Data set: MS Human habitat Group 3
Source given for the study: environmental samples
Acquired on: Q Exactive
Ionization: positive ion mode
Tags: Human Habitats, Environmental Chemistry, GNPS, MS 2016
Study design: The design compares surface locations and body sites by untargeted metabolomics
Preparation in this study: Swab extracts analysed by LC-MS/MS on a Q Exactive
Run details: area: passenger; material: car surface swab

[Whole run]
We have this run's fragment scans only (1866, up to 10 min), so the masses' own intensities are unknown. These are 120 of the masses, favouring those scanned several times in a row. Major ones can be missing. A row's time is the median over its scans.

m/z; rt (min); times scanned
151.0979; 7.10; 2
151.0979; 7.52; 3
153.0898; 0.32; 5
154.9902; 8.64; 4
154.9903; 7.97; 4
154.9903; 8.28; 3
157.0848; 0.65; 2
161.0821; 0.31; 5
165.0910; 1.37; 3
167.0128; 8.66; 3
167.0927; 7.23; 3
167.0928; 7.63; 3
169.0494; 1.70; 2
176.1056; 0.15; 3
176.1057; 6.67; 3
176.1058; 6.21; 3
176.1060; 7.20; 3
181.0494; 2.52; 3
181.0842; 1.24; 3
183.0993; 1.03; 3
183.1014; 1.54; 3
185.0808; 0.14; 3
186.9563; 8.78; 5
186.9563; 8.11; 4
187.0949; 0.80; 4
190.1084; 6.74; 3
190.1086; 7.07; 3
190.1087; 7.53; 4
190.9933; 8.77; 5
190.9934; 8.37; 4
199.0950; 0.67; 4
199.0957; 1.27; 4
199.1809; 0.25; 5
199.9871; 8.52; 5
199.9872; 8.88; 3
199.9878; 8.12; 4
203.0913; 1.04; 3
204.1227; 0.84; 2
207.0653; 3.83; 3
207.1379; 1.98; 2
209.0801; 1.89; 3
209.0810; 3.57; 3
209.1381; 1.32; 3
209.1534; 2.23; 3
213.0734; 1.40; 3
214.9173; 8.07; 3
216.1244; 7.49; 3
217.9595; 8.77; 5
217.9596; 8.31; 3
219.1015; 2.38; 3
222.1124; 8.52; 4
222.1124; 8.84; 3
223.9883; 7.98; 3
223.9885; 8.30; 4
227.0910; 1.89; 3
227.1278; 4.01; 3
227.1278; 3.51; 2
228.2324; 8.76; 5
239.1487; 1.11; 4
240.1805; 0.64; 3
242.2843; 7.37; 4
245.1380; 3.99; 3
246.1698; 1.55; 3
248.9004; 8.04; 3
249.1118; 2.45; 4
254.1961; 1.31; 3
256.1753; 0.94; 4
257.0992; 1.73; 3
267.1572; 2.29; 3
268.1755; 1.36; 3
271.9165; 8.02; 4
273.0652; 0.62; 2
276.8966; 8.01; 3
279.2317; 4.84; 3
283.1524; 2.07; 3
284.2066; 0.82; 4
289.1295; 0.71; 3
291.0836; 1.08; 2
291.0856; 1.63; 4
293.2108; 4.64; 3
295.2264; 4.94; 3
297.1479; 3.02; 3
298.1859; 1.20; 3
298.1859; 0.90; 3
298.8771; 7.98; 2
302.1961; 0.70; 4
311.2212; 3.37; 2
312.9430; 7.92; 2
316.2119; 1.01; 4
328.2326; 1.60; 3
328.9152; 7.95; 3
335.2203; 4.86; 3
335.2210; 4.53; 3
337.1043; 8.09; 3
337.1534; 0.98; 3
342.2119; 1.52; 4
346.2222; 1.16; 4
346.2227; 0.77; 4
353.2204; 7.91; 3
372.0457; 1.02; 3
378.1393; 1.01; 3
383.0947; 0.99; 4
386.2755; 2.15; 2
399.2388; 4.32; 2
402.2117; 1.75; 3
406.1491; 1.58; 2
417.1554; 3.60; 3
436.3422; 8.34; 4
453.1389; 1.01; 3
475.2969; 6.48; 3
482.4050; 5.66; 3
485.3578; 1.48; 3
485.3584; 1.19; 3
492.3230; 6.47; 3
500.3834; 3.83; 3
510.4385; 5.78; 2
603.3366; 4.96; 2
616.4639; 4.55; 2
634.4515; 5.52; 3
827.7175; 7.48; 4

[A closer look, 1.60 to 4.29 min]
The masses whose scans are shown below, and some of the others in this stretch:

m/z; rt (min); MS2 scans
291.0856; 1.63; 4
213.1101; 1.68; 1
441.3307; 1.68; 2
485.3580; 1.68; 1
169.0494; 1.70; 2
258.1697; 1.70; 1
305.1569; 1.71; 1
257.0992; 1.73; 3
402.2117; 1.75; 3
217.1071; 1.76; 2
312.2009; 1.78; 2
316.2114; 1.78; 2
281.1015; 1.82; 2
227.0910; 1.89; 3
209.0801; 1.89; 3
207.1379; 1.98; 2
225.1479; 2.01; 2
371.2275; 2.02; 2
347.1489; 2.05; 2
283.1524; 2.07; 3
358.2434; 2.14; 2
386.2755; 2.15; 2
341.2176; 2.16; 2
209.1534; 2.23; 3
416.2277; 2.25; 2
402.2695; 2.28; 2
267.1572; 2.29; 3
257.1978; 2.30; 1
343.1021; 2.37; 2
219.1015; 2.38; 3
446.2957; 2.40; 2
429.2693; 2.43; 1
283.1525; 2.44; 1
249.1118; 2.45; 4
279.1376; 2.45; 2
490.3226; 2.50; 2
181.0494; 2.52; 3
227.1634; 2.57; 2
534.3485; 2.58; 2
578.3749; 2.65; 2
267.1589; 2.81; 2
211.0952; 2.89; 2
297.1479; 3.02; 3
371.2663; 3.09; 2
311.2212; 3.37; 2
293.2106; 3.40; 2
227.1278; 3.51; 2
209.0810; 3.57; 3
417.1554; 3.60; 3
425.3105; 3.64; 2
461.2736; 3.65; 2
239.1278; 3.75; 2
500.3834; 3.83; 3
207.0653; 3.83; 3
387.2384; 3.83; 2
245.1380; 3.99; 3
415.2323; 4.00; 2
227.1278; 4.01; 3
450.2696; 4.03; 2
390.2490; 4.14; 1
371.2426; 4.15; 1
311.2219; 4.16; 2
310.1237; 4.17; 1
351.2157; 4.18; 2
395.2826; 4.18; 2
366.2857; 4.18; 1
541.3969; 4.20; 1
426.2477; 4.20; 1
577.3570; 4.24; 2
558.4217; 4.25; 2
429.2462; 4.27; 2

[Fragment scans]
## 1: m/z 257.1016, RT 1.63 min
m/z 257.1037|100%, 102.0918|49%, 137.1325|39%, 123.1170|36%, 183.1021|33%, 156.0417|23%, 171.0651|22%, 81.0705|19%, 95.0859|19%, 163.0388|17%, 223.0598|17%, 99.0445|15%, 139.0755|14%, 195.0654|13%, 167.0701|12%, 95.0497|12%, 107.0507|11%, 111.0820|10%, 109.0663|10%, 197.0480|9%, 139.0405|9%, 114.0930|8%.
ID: Ion formula probably C12H17O6+.
Fragment ions:
  m/z 81.0705 C6H9+
  m/z 95.0497 C6H7O+
  m/z 95.0859 C7H11+
  m/z 99.0445 C5H7O2+
  m/z 123.1170 C9H15+
  m/z 139.0755 C8H11O2+
  m/z 156.0417 C7H8O4+•
  m/z 163.0388 C9H7O3+
  m/z 167.0701 C9H11O3+ loss of C3H6O3
  m/z 171.0651 C8H11O4+ loss of C4H6O2
  m/z 183.1021 C10H15O3+ loss of C2H2O3
  m/z 195.0654 C10H11O4+ loss of C2H6O2
  m/z 223.0598 C11H11O5+
  m/z 257.1037 C12H17O6+ precursor

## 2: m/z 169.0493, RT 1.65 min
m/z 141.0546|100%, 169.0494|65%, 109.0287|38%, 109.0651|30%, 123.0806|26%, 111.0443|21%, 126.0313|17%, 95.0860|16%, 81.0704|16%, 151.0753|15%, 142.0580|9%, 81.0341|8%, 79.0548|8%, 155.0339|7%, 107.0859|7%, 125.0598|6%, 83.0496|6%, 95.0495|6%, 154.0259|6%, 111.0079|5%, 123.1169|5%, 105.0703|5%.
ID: The ion is C8H9O4+.
Fragment ions:
  m/z 79.0548 C6H7+ loss of C2H2O4
  m/z 81.0341 C5H5O+ loss of C3H4O3
  m/z 81.0704 C6H9+ loss of C2O4
  m/z 83.0496 C5H7O+ loss of C3H2O3
  m/z 95.0495 C6H7O+ loss of C2H2O3
  m/z 109.0287 C6H5O2+ loss of C2H4O2
  m/z 111.0079 C5H3O3+ loss of C3H6O
  m/z 111.0443 C6H7O2+ loss of C2H2O2
  m/z 125.0598 C7H9O2+ loss of CO2
  m/z 126.0313 C6H6O3+•
  m/z 141.0546 C7H9O3+ loss of CO
  m/z 155.0339 C7H7O4+ loss of CH2
  m/z 169.0494 C8H9O4+ precursor

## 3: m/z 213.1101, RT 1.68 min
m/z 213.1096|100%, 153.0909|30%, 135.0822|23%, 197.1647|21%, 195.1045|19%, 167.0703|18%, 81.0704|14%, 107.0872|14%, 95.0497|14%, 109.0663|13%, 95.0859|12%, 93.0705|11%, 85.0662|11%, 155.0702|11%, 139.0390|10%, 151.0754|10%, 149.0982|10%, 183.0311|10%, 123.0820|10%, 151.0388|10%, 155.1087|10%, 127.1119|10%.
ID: Ion formula probably C9H18NaO4+. The call may need more than this one scan.

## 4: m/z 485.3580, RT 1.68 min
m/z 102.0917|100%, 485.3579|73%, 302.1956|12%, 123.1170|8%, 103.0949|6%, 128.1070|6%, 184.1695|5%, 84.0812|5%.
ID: Likely CC1(C)CC(OC(=O)CCC(=O)OC2CC(C)(C)N(CCO)C(C)(C)C2)CC(C)(C)N1CCO (C26H48N2O6, [M+H]+). Likely class: Piperidines.
Fragment ions:
  m/z 84.0812 C5H10N+ tetrahydropyridinium (piperidine type)
  m/z 102.0917 C5H12NO+
  m/z 123.1170 C9H15+
  m/z 128.1070 C7H14NO+
  m/z 184.1695 C11H22NO+ (piece *C1CC(C)(C)N(CCO)C(C)(C)C1)
  m/z 302.1956 C15H28NO5+ (piece *OC(=O)CCC(=O)OC1CC(C)(C)N(CCO)C(C)(C)C1)
  m/z 485.3579 C26H49N2O6+ precursor
Possible structures for C26H48N2O6 [M+H]+ (probability):
  CC1(C)CC(OC(=O)CCC(=O)OC2CC(C)(C)N(CCO)C(C)(C)C2)CC(C)(C)N1CCO: 72%
  CCON1C(C)(C)CC(OC(=O)CCC(=O)OC2CC(C)(C)N(OCC)C(C)(C)C2)CC1(C)C: 4%
  other: 24%

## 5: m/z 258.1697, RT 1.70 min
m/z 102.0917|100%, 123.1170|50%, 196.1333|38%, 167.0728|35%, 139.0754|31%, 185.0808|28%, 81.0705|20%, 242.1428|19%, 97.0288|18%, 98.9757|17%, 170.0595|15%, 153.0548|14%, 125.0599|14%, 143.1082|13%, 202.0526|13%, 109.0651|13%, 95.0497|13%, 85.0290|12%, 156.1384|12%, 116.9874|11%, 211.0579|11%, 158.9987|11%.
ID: The ion is C13H24NO4+.
Fragment ions:
  m/z 81.0705 C6H9+
  m/z 85.0290 C4H5O2+
  m/z 95.0497 C6H7O+
  m/z 97.0288 C5H5O2+
  m/z 109.0651 C7H9O+
  m/z 123.1170 C9H15+
  m/z 125.0599 C7H9O2+
  m/z 139.0754 C8H11O2+
  m/z 156.1384 C9H18NO+
  m/z 185.0808 C9H13O4+ loss of C4H11N
  m/z 196.1333 C11H18NO2+ loss of C2H6O2

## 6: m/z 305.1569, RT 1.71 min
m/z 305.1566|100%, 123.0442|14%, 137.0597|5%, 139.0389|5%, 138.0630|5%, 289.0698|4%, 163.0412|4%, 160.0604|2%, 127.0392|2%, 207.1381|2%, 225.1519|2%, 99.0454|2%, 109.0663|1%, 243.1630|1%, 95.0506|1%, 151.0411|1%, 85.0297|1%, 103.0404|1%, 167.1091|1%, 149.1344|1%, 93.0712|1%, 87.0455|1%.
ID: [M+Na]+ of C12H26O7; best candidate, uncertain: Hexaethylene glycol, OCCOCCOCCOCCOCCOCCO. Likely class: Organooxygen compounds. This ion alone may not settle the call.
Fragment ions:
  m/z 123.0442 C7H7O2+
  m/z 127.0392 C6H7O3+
  m/z 137.0597 C8H9O2+
  m/z 139.0389 C7H7O3+
  m/z 305.1566 C12H26NaO7+ precursor

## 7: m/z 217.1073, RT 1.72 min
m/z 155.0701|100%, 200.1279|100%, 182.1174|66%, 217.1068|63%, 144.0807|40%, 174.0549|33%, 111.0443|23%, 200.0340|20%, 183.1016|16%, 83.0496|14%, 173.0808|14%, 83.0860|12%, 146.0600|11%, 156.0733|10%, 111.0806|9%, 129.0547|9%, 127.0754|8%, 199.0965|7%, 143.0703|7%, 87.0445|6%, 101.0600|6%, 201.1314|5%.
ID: The ion is C10H17O5+. This scan alone may not settle the call. Some main peaks are unassigned, so the spectrum may be mixed.

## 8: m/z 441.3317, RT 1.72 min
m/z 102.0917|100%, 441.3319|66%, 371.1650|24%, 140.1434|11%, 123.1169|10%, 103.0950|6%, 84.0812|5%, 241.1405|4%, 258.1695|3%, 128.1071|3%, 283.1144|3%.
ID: Ion C24H45N2O5+, likely [M+H]+ of C24H44N2O5; structure open. Likely class: Piperidines.
Fragment ions:
  m/z 84.0812 C5H10N+
  m/z 102.0917 C5H12NO+
  m/z 123.1169 C9H15+
  m/z 140.1434 C9H18N+
  m/z 441.3319 C24H45N2O5+ precursor
Possible structures for C24H44N2O5 [M+H]+ (probability):
  CC1(C)CC(OC(=O)CCC(=O)OC2CC(C)(C)N(CCO)C(C)(C)C2)CC(C)(C)N1 (in silico): 16%
  other: 84%

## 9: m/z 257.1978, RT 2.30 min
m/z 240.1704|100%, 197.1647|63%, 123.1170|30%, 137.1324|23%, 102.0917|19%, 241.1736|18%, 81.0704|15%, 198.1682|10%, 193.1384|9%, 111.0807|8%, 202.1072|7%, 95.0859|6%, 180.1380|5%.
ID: Ion formula probably C12H25N4O2+.
Fragment ions:
  m/z 81.0704 C6H9+
  m/z 95.0859 C7H11+
  m/z 102.0917 C5H12NO+
  m/z 111.0807 C7H11O+
  m/z 123.1170 C9H15+
  m/z 137.1324 C10H17+
  m/z 180.1380 C11H18NO+ loss of CH7N3O
  m/z 197.1647 C11H21N2O+ loss of CH4N2O
  m/z 240.1704 C12H22N3O2+ loss of NH3

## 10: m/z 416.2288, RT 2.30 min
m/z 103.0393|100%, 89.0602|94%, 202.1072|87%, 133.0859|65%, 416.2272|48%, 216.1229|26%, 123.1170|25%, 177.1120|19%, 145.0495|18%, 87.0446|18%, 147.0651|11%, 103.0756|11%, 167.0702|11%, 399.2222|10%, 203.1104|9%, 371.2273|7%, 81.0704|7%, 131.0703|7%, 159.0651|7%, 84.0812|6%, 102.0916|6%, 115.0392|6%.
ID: Ion C20H34NO8+, likely [M+H]+ of C20H33NO8; structure open. This scan alone may not settle the call.
Fragment ions:
  m/z 81.0704 C6H9+
  m/z 84.0812 C5H10N+
  m/z 87.0446 C4H7O2+
  m/z 89.0602 C4H9O2+
  m/z 102.0916 C5H12NO+
  m/z 103.0393 C4H7O3+
  m/z 103.0756 C5H11O2+
  m/z 115.0392 C5H7O3+
  m/z 123.1170 C9H15+
  m/z 131.0703 C6H11O3+
  m/z 145.0495 C6H9O4+
  m/z 147.0651 C6H11O4+
  m/z 159.0651 C7H11O4+
  m/z 167.0702 C9H11O3+
  m/z 177.1120 C8H17O4+
  m/z 202.1072 C9H16NO4+
  m/z 216.1229 C10H18NO4+
  m/z 416.2272 C20H34NO8+ precursor

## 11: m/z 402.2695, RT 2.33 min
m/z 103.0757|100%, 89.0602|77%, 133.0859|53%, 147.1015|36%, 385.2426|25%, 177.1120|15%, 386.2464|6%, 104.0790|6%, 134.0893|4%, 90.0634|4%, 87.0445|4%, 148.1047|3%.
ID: Likely COCCOCCOCCOCCOCCOCCOCCOCCO (C17H36O9, [M+NH4]+). Likely class: Organooxygen compounds.
Fragment ions:
  m/z 89.0602 C4H9O2+
  m/z 103.0757 C5H11O2+ (piece *CCOCCOC)
  m/z 147.1015 C7H15O3+ (piece *CCOCCOCCOC)
  m/z 177.1120 C8H17O4+
  m/z 385.2426 C17H37O9+ loss of NH3
Possible structures for C17H36O9 [M+NH4]+ (probability):
  COCCOCCOCCOCCOCCOCCOCCOCCO: 77%
  other: 23%

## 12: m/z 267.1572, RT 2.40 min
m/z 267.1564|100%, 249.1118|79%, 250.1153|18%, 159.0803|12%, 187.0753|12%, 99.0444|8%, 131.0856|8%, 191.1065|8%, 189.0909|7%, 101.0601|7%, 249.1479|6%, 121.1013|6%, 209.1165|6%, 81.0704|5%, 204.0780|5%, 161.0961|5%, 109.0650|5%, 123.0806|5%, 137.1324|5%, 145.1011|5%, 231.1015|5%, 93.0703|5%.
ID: Ion formula probably C13H24NaO4+. This scan alone may not settle the call.

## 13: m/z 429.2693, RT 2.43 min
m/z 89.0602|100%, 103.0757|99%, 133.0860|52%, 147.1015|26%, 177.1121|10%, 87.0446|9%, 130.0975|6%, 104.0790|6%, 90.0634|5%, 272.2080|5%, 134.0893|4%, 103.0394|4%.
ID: Likely nonaethylene glycol monomethyl ether, COCCOCCOCCOCCOCCOCCOCCOCCOCCO (C19H40O10, [M+H]+). Likely class: Organooxygen compounds.
Fragment ions:
  m/z 87.0446 C4H7O2+
  m/z 89.0602 C4H9O2+
  m/z 103.0757 C5H11O2+ (piece *CCOCCOC)
  m/z 147.1015 C7H15O3+ (piece *CCOCCOCCOC)
  m/z 177.1121 C8H17O4+
Possible structures for C19H40O10 [M+H]+ (probability):
  nonaethylene glycol monomethyl ether, COCCOCCOCCOCCOCCOCCOCCOCCOCCO: 76%
  other: 24%

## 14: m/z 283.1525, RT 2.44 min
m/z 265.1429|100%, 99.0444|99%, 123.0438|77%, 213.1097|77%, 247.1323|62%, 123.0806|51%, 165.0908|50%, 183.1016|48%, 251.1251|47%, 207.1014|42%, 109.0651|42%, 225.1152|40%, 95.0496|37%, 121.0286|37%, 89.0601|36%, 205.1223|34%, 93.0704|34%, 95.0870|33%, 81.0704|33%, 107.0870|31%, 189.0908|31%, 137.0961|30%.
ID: Precursor loses H2O to 265.1429, 2 H2O to 247.1323, C6H10O4 to 137.0961. Candidate ion formulas, none certain: C15H23O5+ 0.71. The first would be C15H22O5 as [M+H]+. Under C15H23O5+: fragment formulas: 265.1429 C15H21O4+, 247.1323 C15H19O3+, 207.1014 C12H15O3+, 205.1223 C13H17O2+, 189.0908 C12H13O2+, 183.1016 C10H15O3+, 165.0908 C10H13O2+, 137.0961 C9H13O+, 123.0806 C8H11O+, 123.0438 C7H7O2+, 121.0286 C7H5O2+, 109.0651 C7H9O+, 99.0444 C5H7O2+, 95.0496 C6H7O+, 93.0704 C7H9+, 89.0601 C4H9O2+, 81.0704 C6H9+. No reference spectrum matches. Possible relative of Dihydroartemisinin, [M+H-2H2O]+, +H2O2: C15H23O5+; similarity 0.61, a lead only.

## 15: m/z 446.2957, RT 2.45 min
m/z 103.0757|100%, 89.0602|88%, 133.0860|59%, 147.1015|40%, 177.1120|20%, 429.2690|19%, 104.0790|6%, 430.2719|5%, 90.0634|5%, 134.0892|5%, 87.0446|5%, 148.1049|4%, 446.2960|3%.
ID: Comes out with scan 13, and together they fit one molecule, C19H40O10, as [M+H]+ there and [M+NH4]+ here. Likely nonaethylene glycol monomethyl ether, COCCOCCOCCOCCOCCOCCOCCOCCOCCO (C19H40O10, [M+NH4]+). Likely class: Organooxygen compounds.
Fragment ions:
  m/z 87.0446 C4H7O2+
  m/z 89.0602 C4H9O2+
  m/z 103.0757 C5H11O2+ (piece *CCOCCOC)
  m/z 147.1015 C7H15O3+ (piece *CCOCCOCCOC)
  m/z 177.1120 C8H17O4+
  m/z 429.2690 C19H41O10+ loss of NH3
  m/z 446.2960 C19H44NO10+ precursor
Possible structures for C19H40O10 [M+NH4]+ (probability):
  nonaethylene glycol monomethyl ether, COCCOCCOCCOCCOCCOCCOCCOCCOCCO: 73%
  other: 27%

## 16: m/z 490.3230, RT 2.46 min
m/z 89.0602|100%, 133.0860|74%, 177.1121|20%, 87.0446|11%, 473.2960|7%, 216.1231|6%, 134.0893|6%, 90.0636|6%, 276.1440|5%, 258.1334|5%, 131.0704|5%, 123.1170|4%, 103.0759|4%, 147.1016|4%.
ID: Likely COCCOCCOCCOCCOCCOCCOCCOCCOCCOCCO (C21H44O11, [M+NH4]+). Likely class: Organooxygen compounds.
Fragment ions:
  m/z 87.0446 C4H7O2+
  m/z 89.0602 C4H9O2+
  m/z 103.0759 C5H11O2+ (piece *CCOCCOC)
  m/z 123.1170 C9H15+
  m/z 131.0704 C6H11O3+
  m/z 177.1121 C8H17O4+
  m/z 216.1231 C10H18NO4+
  m/z 258.1334 C12H20NO5+
  m/z 473.2960 C21H45O11+ loss of NH3
Possible structures for C21H44O11 [M+NH4]+ (probability):
  COCCOCCOCCOCCOCCOCCOCCOCCOCCOCCO: 71%
  other: 29%

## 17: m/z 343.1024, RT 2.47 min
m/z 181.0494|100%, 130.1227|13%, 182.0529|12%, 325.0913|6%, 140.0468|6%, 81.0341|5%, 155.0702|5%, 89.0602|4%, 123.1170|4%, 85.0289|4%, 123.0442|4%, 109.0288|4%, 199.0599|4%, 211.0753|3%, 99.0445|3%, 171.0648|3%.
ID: Tentatively COc1cc(C(=O)OCC2OC(O)C(O)C(O)C2O)cc(OC)c1O or a related isomer (C15H20O10, [M+H-H2O]+).
Fragment ions:
  m/z 81.0341 C5H5O+
  m/z 89.0602 C4H9O2+
  m/z 123.1170 C9H15+
  m/z 155.0702 C8H11O3+
  m/z 181.0494 C9H9O4+
  m/z 325.0913 C15H17O8+ loss of H2O

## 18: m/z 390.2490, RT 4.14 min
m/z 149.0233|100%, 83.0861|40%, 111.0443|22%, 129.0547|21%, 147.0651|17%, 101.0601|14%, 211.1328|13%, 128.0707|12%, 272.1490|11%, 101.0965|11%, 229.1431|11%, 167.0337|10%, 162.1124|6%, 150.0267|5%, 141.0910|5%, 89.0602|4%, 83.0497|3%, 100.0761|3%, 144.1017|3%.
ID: Ion formula probably C19H36NO7+. The call may need more than this one scan.
Fragment ions:
  m/z 83.0861 C6H11+
  m/z 89.0602 C4H9O2+
  m/z 101.0601 C5H9O2+
  m/z 101.0965 C6H13O+
  m/z 111.0443 C6H7O2+
  m/z 128.0707 C6H10NO2+
  m/z 129.0547 C6H9O3+
  m/z 141.0910 C8H13O2+
  m/z 147.0651 C6H11O4+
  m/z 149.0233 C8H5O3+
  m/z 162.1124 C7H16NO3+
  m/z 167.0337 C8H7O4+
  m/z 211.1328 C12H19O3+
  m/z 229.1431 C12H21O4+
  m/z 272.1490 C13H22NO5+

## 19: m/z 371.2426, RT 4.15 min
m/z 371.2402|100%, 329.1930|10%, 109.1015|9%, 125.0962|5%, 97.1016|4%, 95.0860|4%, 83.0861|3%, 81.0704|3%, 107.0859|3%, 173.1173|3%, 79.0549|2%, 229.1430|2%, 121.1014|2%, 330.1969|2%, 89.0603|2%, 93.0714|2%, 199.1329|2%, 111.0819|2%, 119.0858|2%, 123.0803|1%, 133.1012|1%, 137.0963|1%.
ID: Fragments with one fitting formula: 137.0963 C9H13O+, 125.0962 C8H13O+, 121.1014 C9H13+, 119.0858 C9H11+, 109.1015 C8H13+, 107.0859 C8H11+, 97.1016 C7H13+, 95.0860 C7H11+, 89.0603 C4H9O2+, 83.0861 C6H11+, 81.0704 C6H9+, 79.0549 C6H7+. Possible markers: 89.0603 (polyethylene glycol unit). Formula: undetermined. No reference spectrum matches.

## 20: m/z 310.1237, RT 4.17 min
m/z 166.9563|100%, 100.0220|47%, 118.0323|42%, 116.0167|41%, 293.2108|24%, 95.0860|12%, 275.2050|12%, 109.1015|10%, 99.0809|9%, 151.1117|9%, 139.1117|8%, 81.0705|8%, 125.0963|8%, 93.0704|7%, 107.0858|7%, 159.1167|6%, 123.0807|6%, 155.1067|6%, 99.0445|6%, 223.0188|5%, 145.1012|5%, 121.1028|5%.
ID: Fragments with one fitting formula: 159.1167 C12H15+, 145.1012 C11H13+, 125.0963 C8H13O+, 123.0807 C8H11O+, 109.1015 C8H13+, 107.0858 C8H11+, 99.0809 C6H11O+, 99.0445 C5H7O2+, 95.0860 C7H11+, 93.0704 C7H9+, 81.0705 C6H9+. Formula: undetermined. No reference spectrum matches.

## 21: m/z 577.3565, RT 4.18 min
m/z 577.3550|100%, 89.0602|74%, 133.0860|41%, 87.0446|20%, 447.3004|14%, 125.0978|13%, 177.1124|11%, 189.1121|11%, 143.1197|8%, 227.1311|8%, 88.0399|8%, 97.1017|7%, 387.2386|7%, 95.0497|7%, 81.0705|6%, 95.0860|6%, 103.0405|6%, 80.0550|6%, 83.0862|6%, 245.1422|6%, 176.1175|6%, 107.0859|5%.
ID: Ion formula probably C40H46N2Na+. This ion alone may not settle the call.

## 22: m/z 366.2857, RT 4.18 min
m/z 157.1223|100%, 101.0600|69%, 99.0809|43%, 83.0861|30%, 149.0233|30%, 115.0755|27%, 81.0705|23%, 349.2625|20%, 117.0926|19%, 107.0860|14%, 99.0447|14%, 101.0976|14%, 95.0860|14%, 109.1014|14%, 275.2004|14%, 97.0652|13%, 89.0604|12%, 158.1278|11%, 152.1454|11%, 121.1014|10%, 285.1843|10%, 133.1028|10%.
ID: Ion C18H40NO6+, likely [M+NH4]+ of C18H36O6; structure open.
Fragment ions:
  m/z 81.0705 C6H9+
  m/z 83.0861 C6H11+
  m/z 89.0604 C4H9O2+
  m/z 95.0860 C7H11+
  m/z 97.0652 C6H9O+
  m/z 99.0447 C5H7O2+
  m/z 99.0809 C6H11O+
  m/z 101.0600 C5H9O2+
  m/z 107.0860 C8H11+
  m/z 109.1014 C8H13+
  m/z 115.0755 C6H11O2+
  m/z 121.1014 C9H13+
  m/z 157.1223 C9H17O2+
Possible structures for C18H36O6 [M+NH4]+ (probability):
  CC1COC(C)COC(C)COC(C)COC(C)COC(C)CO1: 7%
  1,5,9,13,17,21-hexaoxacyclotetracosane, C1COCCCOCCCOCCCOCCCOCCCOC1: 4%
  C=CCOCC(C)OCC(C)OCC(C)OCC(C)OCC(C)O: 4%
  other: 85%

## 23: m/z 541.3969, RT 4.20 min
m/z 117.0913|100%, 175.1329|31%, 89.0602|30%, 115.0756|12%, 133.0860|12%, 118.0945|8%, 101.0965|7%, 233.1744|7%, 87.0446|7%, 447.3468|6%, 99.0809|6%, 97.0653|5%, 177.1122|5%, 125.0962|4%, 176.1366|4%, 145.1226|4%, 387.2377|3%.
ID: Tentatively PPG (9), CC(O)COC(C)COC(C)COC(C)COC(C)COC(C)COC(C)COC(C)COC(C)CO or a related isomer (C27H56O10, [M+H]+).
Fragment ions:
  m/z 87.0446 C4H7O2+
  m/z 89.0602 C4H9O2+
  m/z 97.0653 C6H9O+
  m/z 99.0809 C6H11O+
  m/z 101.0965 C6H13O+
  m/z 115.0756 C6H11O2+
  m/z 117.0913 C6H13O2+
  m/z 125.0962 C8H13O+
  m/z 145.1226 C8H17O2+
  m/z 175.1329 C9H19O3+
  m/z 177.1122 C8H17O4+
  m/z 233.1744 C12H25O4+
Possible structures for C27H56O10 [M+H]+ (probability):
  PPG (9), CC(O)COC(C)COC(C)COC(C)COC(C)COC(C)COC(C)COC(C)COC(C)CO: 33%
  other: 67%

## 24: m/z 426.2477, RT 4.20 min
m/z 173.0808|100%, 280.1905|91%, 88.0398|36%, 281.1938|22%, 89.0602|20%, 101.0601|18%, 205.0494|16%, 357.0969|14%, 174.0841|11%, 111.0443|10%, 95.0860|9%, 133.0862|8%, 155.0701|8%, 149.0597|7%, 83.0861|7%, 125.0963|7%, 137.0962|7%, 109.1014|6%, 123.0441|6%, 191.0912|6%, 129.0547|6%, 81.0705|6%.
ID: Precursor loses C6H10O4 to 280.1905. Candidate ion formulas, none certain: C22H36NO7+ 0.53. Under C22H36NO7+: fragment formulas: 280.1905 C16H26NO3+, 205.0494 C11H9O4+, 191.0912 C8H15O5+, 173.0808 C8H13O4+, 155.0701 C8H11O3+, 149.0597 C9H9O2+, 137.0962 C9H13O+, 129.0547 C6H9O3+, 125.0963 C8H13O+, 123.0441 C7H7O2+, 111.0443 C6H7O2+, 109.1014 C8H13+, 101.0601 C5H9O2+, 95.0860 C7H11+, 89.0602 C4H9O2+, 83.0861 C6H11+, 81.0705 C6H9+. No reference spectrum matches.

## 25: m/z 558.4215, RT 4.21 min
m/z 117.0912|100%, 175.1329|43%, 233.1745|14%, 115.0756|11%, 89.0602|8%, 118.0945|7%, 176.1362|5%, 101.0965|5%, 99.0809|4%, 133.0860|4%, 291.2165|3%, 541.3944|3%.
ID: Appears at about the same time as scan 23, and together they fit one molecule, C27H56O10, as [M+H]+ there and [M+NH4]+ here. [M+NH4]+ of C27H56O10; best candidate, uncertain: PPG (9), CC(O)COC(C)COC(C)COC(C)COC(C)COC(C)COC(C)COC(C)COC(C)CO. Likely class: Organooxygen compounds.
Fragment ions:
  m/z 89.0602 C4H9O2+
  m/z 99.0809 C6H11O+
  m/z 101.0965 C6H13O+
  m/z 115.0756 C6H11O2+
  m/z 117.0912 C6H13O2+
  m/z 175.1329 C9H19O3+
  m/z 233.1745 C12H25O4+
Possible structures for C27H56O10 [M+NH4]+ (probability):
  PPG (9), CC(O)COC(C)COC(C)COC(C)COC(C)COC(C)COC(C)COC(C)COC(C)CO: 67%
  other: 33%

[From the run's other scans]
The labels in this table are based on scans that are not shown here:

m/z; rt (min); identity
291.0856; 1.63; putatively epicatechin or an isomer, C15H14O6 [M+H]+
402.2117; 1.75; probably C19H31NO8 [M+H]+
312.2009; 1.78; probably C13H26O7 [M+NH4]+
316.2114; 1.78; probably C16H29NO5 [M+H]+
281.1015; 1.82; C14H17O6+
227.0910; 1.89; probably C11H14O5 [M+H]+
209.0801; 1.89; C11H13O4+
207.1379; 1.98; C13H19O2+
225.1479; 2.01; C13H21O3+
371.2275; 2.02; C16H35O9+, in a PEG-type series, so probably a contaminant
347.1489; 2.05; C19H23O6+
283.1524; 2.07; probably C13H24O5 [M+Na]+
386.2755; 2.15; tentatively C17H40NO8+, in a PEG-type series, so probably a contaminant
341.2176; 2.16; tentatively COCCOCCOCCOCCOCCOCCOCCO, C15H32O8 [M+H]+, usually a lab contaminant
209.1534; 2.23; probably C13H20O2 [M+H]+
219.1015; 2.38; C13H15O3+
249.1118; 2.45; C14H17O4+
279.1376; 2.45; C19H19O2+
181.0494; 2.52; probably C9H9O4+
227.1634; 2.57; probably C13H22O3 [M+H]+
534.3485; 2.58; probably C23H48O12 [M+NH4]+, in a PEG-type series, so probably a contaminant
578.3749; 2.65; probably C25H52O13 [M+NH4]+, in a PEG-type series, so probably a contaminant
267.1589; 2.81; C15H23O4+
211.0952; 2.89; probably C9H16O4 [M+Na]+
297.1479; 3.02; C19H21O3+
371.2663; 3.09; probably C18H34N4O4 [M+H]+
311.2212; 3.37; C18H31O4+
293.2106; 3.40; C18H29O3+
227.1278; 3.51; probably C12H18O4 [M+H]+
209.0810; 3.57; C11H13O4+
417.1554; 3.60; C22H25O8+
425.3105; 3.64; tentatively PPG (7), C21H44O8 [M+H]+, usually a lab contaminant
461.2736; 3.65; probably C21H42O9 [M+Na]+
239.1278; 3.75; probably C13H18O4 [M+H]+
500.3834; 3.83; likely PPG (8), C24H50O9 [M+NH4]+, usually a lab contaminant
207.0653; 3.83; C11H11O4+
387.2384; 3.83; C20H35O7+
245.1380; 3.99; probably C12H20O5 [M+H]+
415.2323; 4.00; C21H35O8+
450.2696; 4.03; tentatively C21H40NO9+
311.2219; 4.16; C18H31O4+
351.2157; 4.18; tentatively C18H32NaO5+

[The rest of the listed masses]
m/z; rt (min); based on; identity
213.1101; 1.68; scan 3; tentatively C9H18NaO4+
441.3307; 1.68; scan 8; probably C24H44N2O5 [M+H]+
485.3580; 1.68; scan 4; likely CC1(C)CC(OC(=O)CCC(=O)OC2CC(C)(C)N(CCO)C(C)(C)C2)CC(C)(C)N1CCO, C26H48N2O6 [M+H]+, usually a lab contaminant
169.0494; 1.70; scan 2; C8H9O4+
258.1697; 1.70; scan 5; C13H24NO4+
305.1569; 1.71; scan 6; tentatively Hexaethylene glycol, C12H26O7 [M+Na]+, usually a lab contaminant
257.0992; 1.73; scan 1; tentatively C12H17O6+
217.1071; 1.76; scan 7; probably C10H17O5+ (the spectrum may be mixed)
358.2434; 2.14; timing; probably [M+NH4]+ of the molecule that gives 341.2176 (tentatively COCCOCCOCCOCCOCCOCCOCCO), usually a lab contaminant
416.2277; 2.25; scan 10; probably C20H33NO8 [M+H]+
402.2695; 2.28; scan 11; likely COCCOCCOCCOCCOCCOCCOCCOCCO, C17H36O9 [M+NH4]+, usually a lab contaminant
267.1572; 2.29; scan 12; tentatively C13H24NaO4+
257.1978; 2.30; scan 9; tentatively C12H25N4O2+
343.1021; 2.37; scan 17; tentatively COc1cc(C(=O)OCC2OC(O)C(O)C(O)C2O)cc(OC)c1O or an isomer, C15H20O10 [M+H-H2O]+
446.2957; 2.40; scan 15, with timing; probably [M+NH4]+ of the molecule that gives 429.2693 (likely nonaethylene glycol monomethyl ether), usually a lab contaminant
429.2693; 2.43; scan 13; likely nonaethylene glycol monomethyl ether, C19H40O10 [M+H]+, usually a lab contaminant
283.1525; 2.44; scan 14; unknown
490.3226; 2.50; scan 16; likely COCCOCCOCCOCCOCCOCCOCCOCCOCCOCCO, C21H44O11 [M+NH4]+, usually a lab contaminant
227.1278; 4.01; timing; probably [M+H-H2O]+ of the molecule that gives 245.1380 (C12H20O5)
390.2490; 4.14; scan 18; tentatively C19H36NO7+
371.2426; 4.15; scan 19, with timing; probably [M+Na]+ of the molecule that gives 366.2857 (C18H36O6)
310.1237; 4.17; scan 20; unknown
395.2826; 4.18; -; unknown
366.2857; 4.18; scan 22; probably C18H36O6 [M+NH4]+
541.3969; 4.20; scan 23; tentatively PPG (9) or an isomer, C27H56O10 [M+H]+, usually a lab contaminant
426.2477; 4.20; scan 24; unknown
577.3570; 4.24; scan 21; tentatively C40H46N2Na+
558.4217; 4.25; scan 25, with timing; probably [M+NH4]+ of the molecule that gives 541.3969 (tentatively PPG (9) or an isomer), usually a lab contaminant
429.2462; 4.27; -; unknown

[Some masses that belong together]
- At 2.16 min, 2 masses probably come from one molecule, tentatively COCCOCCOCCOCCOCCOCCOCCO (C15H32O8), usually a lab contaminant: 341.2176 [M+H]+ and 358.2434 [M+NH4]+.
- At 2.43 min, 2 masses probably come from one molecule, likely nonaethylene glycol monomethyl ether (C19H40O10), usually a lab contaminant: 429.2693 [M+H]+ and 446.2957 [M+NH4]+.
- At 3.99 min, 2 masses probably come from one molecule, C12H20O5: 245.1380 [M+H]+ and 227.1278 [M+H-H2O]+.
- At 4.18 min, 2 masses probably come from one molecule, C18H36O6: 366.2857 [M+NH4]+ and 371.2426 [M+Na]+.
- At 4.20 min, 2 masses probably come from one molecule, tentatively PPG (9) or an isomer (C27H56O10), usually a lab contaminant: 541.3969 [M+H]+ and 558.4217 [M+NH4]+.